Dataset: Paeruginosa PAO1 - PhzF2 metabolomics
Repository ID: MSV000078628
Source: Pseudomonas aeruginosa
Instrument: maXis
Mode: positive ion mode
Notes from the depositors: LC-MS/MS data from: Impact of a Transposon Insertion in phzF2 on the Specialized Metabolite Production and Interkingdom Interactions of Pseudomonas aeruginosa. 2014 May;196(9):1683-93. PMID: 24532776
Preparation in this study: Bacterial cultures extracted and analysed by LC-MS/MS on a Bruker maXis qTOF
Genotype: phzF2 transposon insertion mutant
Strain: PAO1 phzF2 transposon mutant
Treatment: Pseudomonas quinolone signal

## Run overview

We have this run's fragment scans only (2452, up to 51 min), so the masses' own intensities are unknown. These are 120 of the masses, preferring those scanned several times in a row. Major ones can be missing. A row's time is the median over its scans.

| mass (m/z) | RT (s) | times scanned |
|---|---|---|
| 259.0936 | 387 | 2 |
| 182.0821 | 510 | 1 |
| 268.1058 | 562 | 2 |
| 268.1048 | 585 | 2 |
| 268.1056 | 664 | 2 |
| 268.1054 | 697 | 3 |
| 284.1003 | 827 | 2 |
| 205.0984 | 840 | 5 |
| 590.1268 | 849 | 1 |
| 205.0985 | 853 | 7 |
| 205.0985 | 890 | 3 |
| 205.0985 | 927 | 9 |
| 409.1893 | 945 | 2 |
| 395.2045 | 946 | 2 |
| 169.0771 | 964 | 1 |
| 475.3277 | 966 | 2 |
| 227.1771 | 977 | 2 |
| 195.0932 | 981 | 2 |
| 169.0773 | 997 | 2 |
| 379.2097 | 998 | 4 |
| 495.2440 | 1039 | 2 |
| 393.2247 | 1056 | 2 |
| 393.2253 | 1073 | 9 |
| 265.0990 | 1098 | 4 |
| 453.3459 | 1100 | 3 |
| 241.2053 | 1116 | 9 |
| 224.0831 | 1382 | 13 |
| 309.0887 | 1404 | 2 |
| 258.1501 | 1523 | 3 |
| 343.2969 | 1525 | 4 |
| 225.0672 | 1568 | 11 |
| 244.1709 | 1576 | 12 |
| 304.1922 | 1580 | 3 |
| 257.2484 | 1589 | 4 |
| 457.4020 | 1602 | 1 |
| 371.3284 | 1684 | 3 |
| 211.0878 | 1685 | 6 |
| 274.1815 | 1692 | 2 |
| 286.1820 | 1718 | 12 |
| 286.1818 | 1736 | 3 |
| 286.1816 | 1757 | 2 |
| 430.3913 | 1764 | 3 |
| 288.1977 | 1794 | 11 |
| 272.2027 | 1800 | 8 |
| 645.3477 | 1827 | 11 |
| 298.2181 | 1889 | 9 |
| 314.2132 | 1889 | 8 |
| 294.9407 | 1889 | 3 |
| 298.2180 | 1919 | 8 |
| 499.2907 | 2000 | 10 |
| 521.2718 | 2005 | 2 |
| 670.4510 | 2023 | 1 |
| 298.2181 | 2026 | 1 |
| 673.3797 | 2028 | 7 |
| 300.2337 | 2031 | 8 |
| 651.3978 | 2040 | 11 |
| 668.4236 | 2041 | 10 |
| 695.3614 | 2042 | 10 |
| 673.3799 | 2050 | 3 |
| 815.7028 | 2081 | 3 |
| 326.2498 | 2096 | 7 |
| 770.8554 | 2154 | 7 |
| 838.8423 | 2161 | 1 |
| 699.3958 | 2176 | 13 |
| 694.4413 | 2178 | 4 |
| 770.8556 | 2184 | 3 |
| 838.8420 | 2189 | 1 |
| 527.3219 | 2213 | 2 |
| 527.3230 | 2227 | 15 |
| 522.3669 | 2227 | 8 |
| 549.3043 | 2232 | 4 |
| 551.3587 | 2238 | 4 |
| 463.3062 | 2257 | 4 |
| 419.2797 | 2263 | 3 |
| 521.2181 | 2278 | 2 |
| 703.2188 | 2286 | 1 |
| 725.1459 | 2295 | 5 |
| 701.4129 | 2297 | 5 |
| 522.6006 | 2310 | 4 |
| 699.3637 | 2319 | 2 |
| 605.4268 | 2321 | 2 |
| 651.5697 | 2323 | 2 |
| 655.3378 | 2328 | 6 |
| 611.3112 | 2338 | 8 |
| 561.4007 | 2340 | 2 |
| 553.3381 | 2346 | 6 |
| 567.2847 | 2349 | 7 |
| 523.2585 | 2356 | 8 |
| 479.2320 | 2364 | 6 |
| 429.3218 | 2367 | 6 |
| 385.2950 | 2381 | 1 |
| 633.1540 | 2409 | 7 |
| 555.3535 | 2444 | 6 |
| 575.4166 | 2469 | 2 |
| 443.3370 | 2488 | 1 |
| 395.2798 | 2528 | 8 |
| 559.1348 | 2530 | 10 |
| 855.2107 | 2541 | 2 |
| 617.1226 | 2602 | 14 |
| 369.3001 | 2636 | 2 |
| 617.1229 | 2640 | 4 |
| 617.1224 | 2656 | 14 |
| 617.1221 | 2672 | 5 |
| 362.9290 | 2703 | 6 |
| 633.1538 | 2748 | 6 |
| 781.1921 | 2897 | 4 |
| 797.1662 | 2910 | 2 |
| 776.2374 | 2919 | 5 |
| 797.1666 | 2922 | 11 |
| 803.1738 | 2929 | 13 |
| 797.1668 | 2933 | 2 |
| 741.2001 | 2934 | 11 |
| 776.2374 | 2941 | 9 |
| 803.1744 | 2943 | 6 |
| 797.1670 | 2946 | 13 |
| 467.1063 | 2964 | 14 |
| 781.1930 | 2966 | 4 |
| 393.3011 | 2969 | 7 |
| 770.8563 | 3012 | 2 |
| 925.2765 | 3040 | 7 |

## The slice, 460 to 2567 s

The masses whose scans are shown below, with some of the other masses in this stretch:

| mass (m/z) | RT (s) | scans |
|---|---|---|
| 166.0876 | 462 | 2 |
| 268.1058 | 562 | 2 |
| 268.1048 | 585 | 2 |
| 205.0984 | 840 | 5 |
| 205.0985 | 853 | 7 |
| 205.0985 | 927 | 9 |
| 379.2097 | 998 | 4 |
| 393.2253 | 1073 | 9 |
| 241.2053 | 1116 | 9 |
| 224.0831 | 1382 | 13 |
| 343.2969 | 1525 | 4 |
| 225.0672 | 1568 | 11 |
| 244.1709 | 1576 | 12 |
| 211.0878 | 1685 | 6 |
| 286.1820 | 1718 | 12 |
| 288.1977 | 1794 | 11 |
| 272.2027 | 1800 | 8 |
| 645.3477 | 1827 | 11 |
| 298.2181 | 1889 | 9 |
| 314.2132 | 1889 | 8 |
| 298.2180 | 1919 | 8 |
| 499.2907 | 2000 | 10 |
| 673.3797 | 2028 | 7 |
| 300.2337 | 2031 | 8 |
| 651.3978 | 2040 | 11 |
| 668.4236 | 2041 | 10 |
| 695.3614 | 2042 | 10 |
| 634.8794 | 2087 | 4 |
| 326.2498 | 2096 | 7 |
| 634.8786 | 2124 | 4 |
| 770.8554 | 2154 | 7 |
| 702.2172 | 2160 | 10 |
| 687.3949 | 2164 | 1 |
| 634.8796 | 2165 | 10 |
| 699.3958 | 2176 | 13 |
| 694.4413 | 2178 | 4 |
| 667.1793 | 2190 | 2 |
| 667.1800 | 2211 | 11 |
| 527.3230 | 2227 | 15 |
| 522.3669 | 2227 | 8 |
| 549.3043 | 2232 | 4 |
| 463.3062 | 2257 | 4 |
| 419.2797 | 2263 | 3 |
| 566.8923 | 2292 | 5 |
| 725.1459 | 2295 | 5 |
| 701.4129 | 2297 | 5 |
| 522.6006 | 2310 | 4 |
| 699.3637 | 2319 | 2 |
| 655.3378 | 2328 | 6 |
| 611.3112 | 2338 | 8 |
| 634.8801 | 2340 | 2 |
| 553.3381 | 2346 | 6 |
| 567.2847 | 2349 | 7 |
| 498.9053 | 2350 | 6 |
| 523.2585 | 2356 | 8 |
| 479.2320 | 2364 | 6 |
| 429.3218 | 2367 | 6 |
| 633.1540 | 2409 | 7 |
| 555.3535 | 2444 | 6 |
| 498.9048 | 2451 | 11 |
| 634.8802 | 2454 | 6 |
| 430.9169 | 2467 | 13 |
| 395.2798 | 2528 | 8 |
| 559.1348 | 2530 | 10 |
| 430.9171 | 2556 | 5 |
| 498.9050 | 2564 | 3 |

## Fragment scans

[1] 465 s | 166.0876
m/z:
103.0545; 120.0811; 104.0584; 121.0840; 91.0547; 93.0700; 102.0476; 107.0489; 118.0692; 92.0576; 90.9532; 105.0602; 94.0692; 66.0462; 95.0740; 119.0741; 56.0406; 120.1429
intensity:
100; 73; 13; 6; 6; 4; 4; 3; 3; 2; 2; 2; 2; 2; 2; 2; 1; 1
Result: Tentatively Phenylalanine, NC(Cc1ccccc1)C(=O)O (C9H11NO2, [M+H]+). Confidence 0.51.
Structure candidates for C9H11NO2 [M+H]+, most likely first:
51% Phenylalanine, NC(Cc1ccccc1)C(=O)O
49% something else
Peak assignments:
91.0547 C7H7+ (loss of C2H5NO2)
93.0700 C7H9+ (loss of C2H3NO2)
103.0545 C8H7+ (loss of CH5NO2)
120.0811 C8H10N+ (loss of CH2O2)

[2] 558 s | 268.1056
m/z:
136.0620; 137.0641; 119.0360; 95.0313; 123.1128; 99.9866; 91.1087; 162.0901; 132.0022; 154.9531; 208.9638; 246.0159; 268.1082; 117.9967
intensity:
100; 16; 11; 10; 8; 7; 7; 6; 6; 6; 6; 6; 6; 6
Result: Mass differences fit C5H8O4 to 136.0620.

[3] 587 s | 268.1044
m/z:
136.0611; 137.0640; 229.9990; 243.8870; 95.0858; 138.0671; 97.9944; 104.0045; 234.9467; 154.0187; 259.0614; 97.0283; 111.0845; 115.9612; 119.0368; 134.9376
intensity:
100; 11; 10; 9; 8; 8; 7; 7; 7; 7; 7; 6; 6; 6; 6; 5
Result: Tentatively Adenosine, Nc1ncnc2c1ncn2C1OC(CO)C(O)C1O (C10H13N5O4, [M+H]+). A better scan would help confirm this. Confidence 0.58.
Structure candidates for C10H13N5O4 [M+H]+, most likely first:
58% Adenosine, Nc1ncnc2c1ncn2C1OC(CO)C(O)C1O
42% something else
Peak assignments:
95.0858 C7H11+ (loss of C3H3N5O4)
97.0283 C5H5O2+ (loss of C5H9N5O2)
136.0611 C5H6N5+ (loss of C5H8O4)

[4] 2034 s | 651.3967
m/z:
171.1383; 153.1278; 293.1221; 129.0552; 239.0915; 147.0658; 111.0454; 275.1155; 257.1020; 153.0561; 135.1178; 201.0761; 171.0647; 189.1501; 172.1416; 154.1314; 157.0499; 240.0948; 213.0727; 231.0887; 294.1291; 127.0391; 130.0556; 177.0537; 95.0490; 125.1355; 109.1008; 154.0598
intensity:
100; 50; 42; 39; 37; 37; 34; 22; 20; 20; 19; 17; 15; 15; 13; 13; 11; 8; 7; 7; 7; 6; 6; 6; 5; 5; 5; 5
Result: Tentatively Rha-Rha-C10-C10, CCCCCCCC(CC(=O)O)OC(=O)CC(CCCCCCC)OC1OC(C)C(O)C(O)C1OC1OC(C)C(O)C(O)C1O or a related isomer (C32H58O13, [M+H]+). Confidence 0.55.
Peak assignments:
95.0490 C6H7O+
109.1008 C8H13+
127.0391 C6H7O3+
129.0552 C6H9O3+
135.1178 C10H15+
147.0658 C6H11O4+
153.1278 C10H17O+
157.0499 C7H9O4+
171.0647 C8H11O4+
171.1383 C10H19O2+
177.0537 C10H9O3+
201.0761 C9H13O5+
239.0915 C12H15O5+
257.1020 C12H17O6+
293.1221 C12H21O8+

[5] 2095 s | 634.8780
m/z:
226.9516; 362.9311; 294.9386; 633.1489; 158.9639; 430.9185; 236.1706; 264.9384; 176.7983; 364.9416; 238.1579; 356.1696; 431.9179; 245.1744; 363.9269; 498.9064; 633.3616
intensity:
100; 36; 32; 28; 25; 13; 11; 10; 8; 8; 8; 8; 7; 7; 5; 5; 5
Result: Reads as salt cluster ion. Confidence 0.80.

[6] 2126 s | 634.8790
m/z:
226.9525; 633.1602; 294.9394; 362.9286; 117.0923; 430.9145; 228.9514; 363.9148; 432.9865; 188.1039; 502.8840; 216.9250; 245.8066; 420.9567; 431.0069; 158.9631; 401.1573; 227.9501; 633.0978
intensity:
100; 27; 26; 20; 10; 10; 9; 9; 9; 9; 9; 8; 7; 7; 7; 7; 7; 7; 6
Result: Reads as salt cluster ion. A better scan would help confirm this. Confidence 0.78.

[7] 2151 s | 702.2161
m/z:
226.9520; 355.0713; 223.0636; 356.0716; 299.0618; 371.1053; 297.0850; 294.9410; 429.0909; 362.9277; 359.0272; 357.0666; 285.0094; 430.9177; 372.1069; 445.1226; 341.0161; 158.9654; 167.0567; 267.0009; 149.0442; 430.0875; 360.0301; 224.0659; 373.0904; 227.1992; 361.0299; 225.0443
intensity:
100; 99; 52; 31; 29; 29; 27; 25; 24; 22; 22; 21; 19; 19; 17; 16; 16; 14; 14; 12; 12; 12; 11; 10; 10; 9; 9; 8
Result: Reads as siloxane background ion. Confidence 0.95.

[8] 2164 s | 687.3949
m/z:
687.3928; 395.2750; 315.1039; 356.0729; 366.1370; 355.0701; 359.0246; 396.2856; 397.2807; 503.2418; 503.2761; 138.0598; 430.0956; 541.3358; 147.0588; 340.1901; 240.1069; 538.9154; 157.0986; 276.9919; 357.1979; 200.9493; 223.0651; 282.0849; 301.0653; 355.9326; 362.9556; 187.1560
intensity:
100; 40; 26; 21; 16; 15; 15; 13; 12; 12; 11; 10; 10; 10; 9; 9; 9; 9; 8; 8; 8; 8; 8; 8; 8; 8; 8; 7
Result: Ion formula probably C33H60NaO13+. A better scan would help confirm this.

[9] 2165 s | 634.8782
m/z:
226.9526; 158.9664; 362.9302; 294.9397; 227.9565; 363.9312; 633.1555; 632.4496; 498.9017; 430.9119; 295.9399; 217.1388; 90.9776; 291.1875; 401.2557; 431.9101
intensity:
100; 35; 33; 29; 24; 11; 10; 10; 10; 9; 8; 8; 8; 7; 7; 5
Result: Reads as salt cluster ion. Confidence 0.80.

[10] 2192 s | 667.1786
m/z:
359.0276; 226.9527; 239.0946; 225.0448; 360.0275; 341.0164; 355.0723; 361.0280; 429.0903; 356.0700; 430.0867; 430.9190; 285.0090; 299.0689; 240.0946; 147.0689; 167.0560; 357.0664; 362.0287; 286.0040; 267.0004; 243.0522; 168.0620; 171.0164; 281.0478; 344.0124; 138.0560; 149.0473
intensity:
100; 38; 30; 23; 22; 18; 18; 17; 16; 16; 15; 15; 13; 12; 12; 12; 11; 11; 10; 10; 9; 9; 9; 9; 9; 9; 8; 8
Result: Reads as siloxane background ion. A better scan would help confirm this. Confidence 0.87.

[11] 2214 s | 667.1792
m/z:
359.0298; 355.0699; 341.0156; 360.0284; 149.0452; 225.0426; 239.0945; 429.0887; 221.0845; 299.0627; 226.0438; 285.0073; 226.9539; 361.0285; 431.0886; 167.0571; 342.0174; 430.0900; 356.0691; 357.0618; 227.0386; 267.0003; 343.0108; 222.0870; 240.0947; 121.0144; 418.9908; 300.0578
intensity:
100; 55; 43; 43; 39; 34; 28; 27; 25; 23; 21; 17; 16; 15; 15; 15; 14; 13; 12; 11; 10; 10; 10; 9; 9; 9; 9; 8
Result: Reads as siloxane background ion. Confidence 0.95.

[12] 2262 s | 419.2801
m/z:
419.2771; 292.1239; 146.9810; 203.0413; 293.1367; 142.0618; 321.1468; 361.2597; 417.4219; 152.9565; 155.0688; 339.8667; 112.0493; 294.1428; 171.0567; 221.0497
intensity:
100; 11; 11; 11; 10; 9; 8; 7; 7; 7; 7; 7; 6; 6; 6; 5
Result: Ion formula probably C25H39O5+. A better scan would help confirm this.

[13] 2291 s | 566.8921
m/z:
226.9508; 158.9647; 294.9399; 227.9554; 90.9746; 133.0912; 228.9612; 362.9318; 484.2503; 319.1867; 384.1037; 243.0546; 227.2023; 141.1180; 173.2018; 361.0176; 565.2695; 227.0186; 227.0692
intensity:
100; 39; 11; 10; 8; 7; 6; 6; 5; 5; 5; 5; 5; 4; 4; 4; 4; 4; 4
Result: Reads as salt cluster ion. Confidence 0.80.

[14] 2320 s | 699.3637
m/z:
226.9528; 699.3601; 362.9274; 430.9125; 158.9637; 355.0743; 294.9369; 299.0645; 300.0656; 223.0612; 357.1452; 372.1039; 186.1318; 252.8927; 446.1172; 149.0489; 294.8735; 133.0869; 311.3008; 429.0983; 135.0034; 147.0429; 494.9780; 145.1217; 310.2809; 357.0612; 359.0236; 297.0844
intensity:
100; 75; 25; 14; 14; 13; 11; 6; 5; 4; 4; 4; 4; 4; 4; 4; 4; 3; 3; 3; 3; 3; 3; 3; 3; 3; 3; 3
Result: Reads as siloxane background ion. A better scan would help confirm this. Confidence 0.93.

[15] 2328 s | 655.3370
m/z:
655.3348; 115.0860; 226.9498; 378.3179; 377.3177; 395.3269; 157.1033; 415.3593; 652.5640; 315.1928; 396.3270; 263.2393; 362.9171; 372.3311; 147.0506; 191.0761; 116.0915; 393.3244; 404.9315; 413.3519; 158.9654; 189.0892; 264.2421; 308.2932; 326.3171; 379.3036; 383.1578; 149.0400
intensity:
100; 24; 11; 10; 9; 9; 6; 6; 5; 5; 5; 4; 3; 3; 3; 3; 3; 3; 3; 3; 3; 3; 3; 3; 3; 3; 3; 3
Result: Low-mass fragments fit 115.0860 C5H11N2O+.

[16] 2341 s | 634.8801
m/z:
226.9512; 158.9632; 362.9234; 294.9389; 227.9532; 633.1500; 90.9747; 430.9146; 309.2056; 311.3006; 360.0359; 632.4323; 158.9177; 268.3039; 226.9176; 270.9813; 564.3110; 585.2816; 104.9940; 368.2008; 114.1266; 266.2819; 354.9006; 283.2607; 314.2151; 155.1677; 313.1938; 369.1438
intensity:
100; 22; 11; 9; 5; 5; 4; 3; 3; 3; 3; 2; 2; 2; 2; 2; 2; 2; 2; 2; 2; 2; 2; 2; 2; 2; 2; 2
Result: Reads as salt cluster ion. Confidence 0.80.

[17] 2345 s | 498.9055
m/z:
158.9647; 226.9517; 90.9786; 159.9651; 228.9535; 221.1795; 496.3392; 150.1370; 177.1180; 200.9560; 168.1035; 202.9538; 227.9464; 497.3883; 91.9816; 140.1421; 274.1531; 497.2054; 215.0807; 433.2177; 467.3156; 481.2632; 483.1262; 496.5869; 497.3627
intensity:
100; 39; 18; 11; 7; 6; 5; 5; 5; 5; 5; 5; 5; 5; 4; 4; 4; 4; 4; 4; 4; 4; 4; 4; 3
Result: Reads as salt cluster ion. Confidence 0.80.

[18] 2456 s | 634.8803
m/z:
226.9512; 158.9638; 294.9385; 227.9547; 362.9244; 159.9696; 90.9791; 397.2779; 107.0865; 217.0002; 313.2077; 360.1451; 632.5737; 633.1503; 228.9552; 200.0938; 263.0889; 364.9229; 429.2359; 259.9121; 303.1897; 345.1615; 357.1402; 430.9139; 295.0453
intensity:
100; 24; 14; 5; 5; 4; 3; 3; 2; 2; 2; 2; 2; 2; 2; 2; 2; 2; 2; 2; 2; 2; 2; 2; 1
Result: Reads as salt cluster ion. Confidence 0.80.

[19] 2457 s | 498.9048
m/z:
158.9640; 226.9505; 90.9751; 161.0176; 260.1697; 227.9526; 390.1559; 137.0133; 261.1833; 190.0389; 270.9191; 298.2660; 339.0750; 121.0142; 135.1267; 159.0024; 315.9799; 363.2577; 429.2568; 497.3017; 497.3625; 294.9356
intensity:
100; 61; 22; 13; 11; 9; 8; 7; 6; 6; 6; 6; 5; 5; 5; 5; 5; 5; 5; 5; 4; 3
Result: Reads as salt cluster ion. Confidence 0.80.

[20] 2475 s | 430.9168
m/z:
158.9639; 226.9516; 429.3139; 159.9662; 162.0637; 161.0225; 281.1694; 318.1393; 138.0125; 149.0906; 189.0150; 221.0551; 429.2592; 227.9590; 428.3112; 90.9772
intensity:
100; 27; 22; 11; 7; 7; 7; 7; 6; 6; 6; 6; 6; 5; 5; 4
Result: Reads as salt cluster ion. Confidence 0.80.

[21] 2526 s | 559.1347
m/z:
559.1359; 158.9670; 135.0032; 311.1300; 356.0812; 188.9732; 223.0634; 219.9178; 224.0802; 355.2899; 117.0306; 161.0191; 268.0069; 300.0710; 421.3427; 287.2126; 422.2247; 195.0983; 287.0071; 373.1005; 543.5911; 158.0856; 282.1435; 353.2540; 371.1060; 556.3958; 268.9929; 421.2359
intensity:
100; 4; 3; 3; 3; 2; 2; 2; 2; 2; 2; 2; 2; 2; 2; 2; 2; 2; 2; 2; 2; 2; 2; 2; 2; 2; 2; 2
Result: Reads as siloxane background ion. A better scan would help confirm this. Confidence 0.86.

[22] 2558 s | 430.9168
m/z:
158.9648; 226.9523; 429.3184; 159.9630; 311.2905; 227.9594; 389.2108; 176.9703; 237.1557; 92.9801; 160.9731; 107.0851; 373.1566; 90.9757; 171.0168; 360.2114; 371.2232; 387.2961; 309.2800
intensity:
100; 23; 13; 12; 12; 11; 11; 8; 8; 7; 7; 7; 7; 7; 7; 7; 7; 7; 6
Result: Reads as salt cluster ion. Confidence 0.80.

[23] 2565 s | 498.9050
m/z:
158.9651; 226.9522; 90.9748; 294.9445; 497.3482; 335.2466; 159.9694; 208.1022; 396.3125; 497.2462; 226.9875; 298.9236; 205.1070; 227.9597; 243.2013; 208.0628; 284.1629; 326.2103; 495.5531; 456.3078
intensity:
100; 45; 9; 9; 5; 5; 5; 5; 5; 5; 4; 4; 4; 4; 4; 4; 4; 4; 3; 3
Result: Reads as salt cluster ion. Confidence 0.80.

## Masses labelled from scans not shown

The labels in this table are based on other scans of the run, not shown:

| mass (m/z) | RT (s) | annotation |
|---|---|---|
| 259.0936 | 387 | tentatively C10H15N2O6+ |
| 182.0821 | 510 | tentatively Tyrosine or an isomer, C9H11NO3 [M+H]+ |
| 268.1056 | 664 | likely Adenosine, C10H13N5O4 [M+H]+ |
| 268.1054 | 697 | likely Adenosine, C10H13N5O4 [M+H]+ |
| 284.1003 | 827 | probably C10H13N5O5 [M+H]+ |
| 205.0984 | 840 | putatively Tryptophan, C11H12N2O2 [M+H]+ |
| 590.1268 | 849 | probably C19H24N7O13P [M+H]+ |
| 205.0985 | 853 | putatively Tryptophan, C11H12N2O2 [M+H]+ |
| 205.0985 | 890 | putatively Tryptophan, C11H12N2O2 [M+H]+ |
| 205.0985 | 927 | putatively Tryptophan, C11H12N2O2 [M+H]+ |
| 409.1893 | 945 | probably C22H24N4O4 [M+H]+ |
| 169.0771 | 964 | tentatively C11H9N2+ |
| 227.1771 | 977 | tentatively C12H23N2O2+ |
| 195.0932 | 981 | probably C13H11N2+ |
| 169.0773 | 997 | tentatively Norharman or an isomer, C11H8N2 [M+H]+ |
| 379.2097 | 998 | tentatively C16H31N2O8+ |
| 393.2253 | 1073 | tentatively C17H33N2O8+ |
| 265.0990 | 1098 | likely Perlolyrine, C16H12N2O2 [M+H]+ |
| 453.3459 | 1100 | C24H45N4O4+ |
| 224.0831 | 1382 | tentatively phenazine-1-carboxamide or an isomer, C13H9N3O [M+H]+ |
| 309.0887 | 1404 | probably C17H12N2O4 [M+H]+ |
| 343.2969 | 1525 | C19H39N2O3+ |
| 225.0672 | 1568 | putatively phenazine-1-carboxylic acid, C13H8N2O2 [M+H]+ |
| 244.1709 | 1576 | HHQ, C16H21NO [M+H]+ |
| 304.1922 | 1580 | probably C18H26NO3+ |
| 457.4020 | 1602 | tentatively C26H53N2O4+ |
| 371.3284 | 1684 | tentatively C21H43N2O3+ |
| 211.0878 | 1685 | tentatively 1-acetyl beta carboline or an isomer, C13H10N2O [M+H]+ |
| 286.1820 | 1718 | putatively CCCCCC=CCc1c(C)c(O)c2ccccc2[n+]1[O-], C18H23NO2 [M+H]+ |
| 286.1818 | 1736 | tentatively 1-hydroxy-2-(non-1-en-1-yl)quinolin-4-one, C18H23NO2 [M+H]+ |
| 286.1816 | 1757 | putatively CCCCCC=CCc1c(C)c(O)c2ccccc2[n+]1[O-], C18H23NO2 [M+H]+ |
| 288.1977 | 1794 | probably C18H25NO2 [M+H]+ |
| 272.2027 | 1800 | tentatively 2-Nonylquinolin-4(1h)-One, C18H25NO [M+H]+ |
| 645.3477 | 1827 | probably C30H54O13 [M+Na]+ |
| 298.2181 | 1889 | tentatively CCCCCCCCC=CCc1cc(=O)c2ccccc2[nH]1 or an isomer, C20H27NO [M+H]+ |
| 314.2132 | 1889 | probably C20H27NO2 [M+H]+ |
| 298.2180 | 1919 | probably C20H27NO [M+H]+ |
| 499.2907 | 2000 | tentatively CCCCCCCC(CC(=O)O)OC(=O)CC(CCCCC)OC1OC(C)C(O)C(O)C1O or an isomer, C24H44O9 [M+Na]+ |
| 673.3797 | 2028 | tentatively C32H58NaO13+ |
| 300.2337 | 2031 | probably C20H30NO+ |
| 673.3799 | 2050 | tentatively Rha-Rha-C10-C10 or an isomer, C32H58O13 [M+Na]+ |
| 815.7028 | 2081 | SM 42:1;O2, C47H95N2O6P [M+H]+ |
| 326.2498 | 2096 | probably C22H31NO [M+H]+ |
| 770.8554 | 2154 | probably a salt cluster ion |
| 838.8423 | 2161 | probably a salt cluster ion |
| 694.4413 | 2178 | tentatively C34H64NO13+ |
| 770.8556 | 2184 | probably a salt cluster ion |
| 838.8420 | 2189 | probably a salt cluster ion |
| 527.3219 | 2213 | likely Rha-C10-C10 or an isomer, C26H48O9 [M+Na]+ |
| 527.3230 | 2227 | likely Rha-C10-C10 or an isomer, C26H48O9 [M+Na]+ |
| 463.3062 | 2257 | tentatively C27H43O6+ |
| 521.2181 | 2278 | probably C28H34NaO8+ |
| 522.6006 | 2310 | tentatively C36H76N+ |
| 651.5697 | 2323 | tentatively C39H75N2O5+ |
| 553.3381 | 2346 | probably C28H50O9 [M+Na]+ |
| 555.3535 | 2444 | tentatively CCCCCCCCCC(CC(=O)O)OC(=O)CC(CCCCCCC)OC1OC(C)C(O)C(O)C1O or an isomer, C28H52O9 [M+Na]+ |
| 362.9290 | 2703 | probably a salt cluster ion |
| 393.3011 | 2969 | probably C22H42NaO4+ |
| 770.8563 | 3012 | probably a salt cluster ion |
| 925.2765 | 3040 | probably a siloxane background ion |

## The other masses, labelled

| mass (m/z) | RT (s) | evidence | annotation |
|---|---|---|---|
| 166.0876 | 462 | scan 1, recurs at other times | tentatively Phenylalanine, C9H11NO2 [M+H]+ (perhaps background, or a peak's tail) |
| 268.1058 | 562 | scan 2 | not assigned |
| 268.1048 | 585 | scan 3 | tentatively Adenosine, C10H13N5O4 [M+H]+ |
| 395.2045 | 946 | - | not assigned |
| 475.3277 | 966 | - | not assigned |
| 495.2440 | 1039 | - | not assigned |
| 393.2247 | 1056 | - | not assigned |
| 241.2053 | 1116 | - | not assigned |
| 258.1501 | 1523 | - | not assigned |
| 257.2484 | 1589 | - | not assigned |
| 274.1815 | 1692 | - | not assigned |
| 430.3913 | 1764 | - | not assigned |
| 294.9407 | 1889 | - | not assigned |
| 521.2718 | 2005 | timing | probably [M+2Na-H]+ of the molecule that gives 499.2907 (C24H44O9) |
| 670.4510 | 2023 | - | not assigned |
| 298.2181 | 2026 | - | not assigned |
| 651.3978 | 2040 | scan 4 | tentatively Rha-Rha-C10-C10 or an isomer, C32H58O13 [M+H]+ |
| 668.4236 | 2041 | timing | probably [M+NH4]+ of the molecule that gives 651.3978 (tentatively Rha-Rha-C10-C10 or an isomer) |
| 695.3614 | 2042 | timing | probably [M+2Na-H]+ of the molecule that gives 651.3978 (tentatively Rha-Rha-C10-C10 or an isomer) |
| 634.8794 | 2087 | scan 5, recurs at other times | probably a salt cluster ion (perhaps background, or a peak's tail) |
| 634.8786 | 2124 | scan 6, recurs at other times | probably a salt cluster ion (perhaps background, or a peak's tail) |
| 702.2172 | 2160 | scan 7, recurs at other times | probably a siloxane background ion (perhaps background, or a peak's tail) |
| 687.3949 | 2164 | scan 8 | tentatively C33H60NaO13+ |
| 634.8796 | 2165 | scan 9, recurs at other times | probably a salt cluster ion (perhaps background, or a peak's tail) |
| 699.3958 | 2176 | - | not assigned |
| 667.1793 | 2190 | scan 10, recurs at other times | probably a siloxane background ion (perhaps background, or a peak's tail) |
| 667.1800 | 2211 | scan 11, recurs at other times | probably a siloxane background ion (perhaps background, or a peak's tail) |
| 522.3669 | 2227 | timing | probably [M+NH4]+ of the molecule that gives 527.3230 (likely Rha-C10-C10 or an isomer) |
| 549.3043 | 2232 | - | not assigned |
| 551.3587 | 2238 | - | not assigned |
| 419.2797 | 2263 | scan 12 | tentatively C25H39O5+ |
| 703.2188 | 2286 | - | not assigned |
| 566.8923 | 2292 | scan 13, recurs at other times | probably a salt cluster ion (perhaps background, or a peak's tail) |
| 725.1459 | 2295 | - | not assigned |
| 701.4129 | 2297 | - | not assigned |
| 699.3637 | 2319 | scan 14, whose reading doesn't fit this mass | probably a PEG-type polymer or detergent, one of a series 44.026 Da apart in neutral mass |
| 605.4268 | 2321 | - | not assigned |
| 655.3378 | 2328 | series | probably a PEG-type polymer or detergent, one of a series 44.026 Da apart in neutral mass |
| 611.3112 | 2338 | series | probably a PEG-type polymer or detergent, one of a series 44.026 Da apart in neutral mass |
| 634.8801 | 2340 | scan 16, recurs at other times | probably a salt cluster ion (perhaps background, or a peak's tail) |
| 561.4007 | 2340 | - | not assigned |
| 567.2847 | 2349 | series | probably a PEG-type polymer or detergent, one of a series 44.026 Da apart in neutral mass |
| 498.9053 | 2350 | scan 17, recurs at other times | probably a salt cluster ion (perhaps background, or a peak's tail) |
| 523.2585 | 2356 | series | probably a PEG-type polymer or detergent, one of a series 44.026 Da apart in neutral mass |
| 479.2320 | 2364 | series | probably a PEG-type polymer or detergent, one of a series 44.026 Da apart in neutral mass |
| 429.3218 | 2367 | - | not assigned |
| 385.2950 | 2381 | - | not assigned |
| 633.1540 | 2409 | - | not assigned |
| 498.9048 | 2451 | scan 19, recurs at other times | probably a salt cluster ion (perhaps background, or a peak's tail) |
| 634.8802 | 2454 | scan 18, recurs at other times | probably a salt cluster ion (perhaps background, or a peak's tail) |
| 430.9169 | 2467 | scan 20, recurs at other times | probably a salt cluster ion (perhaps background, or a peak's tail) |
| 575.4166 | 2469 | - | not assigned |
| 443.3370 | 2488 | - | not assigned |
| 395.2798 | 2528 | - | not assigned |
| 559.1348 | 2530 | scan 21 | probably a siloxane background ion |
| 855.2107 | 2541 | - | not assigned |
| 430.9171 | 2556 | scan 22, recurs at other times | probably a salt cluster ion (perhaps background, or a peak's tail) |
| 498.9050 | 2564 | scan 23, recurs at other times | probably a salt cluster ion (perhaps background, or a peak's tail) |
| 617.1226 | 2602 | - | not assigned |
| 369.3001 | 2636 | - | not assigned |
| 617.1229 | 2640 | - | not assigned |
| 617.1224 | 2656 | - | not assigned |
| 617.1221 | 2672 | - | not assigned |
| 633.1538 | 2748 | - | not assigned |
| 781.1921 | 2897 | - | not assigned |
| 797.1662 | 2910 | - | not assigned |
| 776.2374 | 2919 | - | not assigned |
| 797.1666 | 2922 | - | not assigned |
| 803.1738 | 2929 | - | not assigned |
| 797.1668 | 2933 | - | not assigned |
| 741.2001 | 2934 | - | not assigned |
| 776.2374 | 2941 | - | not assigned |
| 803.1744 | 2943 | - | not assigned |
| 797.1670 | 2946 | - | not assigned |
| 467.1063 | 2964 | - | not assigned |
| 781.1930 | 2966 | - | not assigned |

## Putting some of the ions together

- At 2000 s, 2 masses probably come from one molecule, tentatively CCCCCCCC(CC(=O)O)OC(=O)CC(CCCCC)OC1OC(C)C(O)C(O)C1O or an isomer (C24H44O9): 499.2907 [M+Na]+ and 521.2718 [M+2Na-H]+.
- At 2040 s, 3 masses probably come from one molecule, tentatively Rha-Rha-C10-C10 or an isomer (C32H58O13): 651.3978 [M+H]+, 668.4236 [M+NH4]+ and 695.3614 [M+2Na-H]+.
- At 2227 s, 2 masses probably come from one molecule, likely Rha-C10-C10 or an isomer (C26H48O9): 527.3230 [M+Na]+ and 522.3669 [M+NH4]+.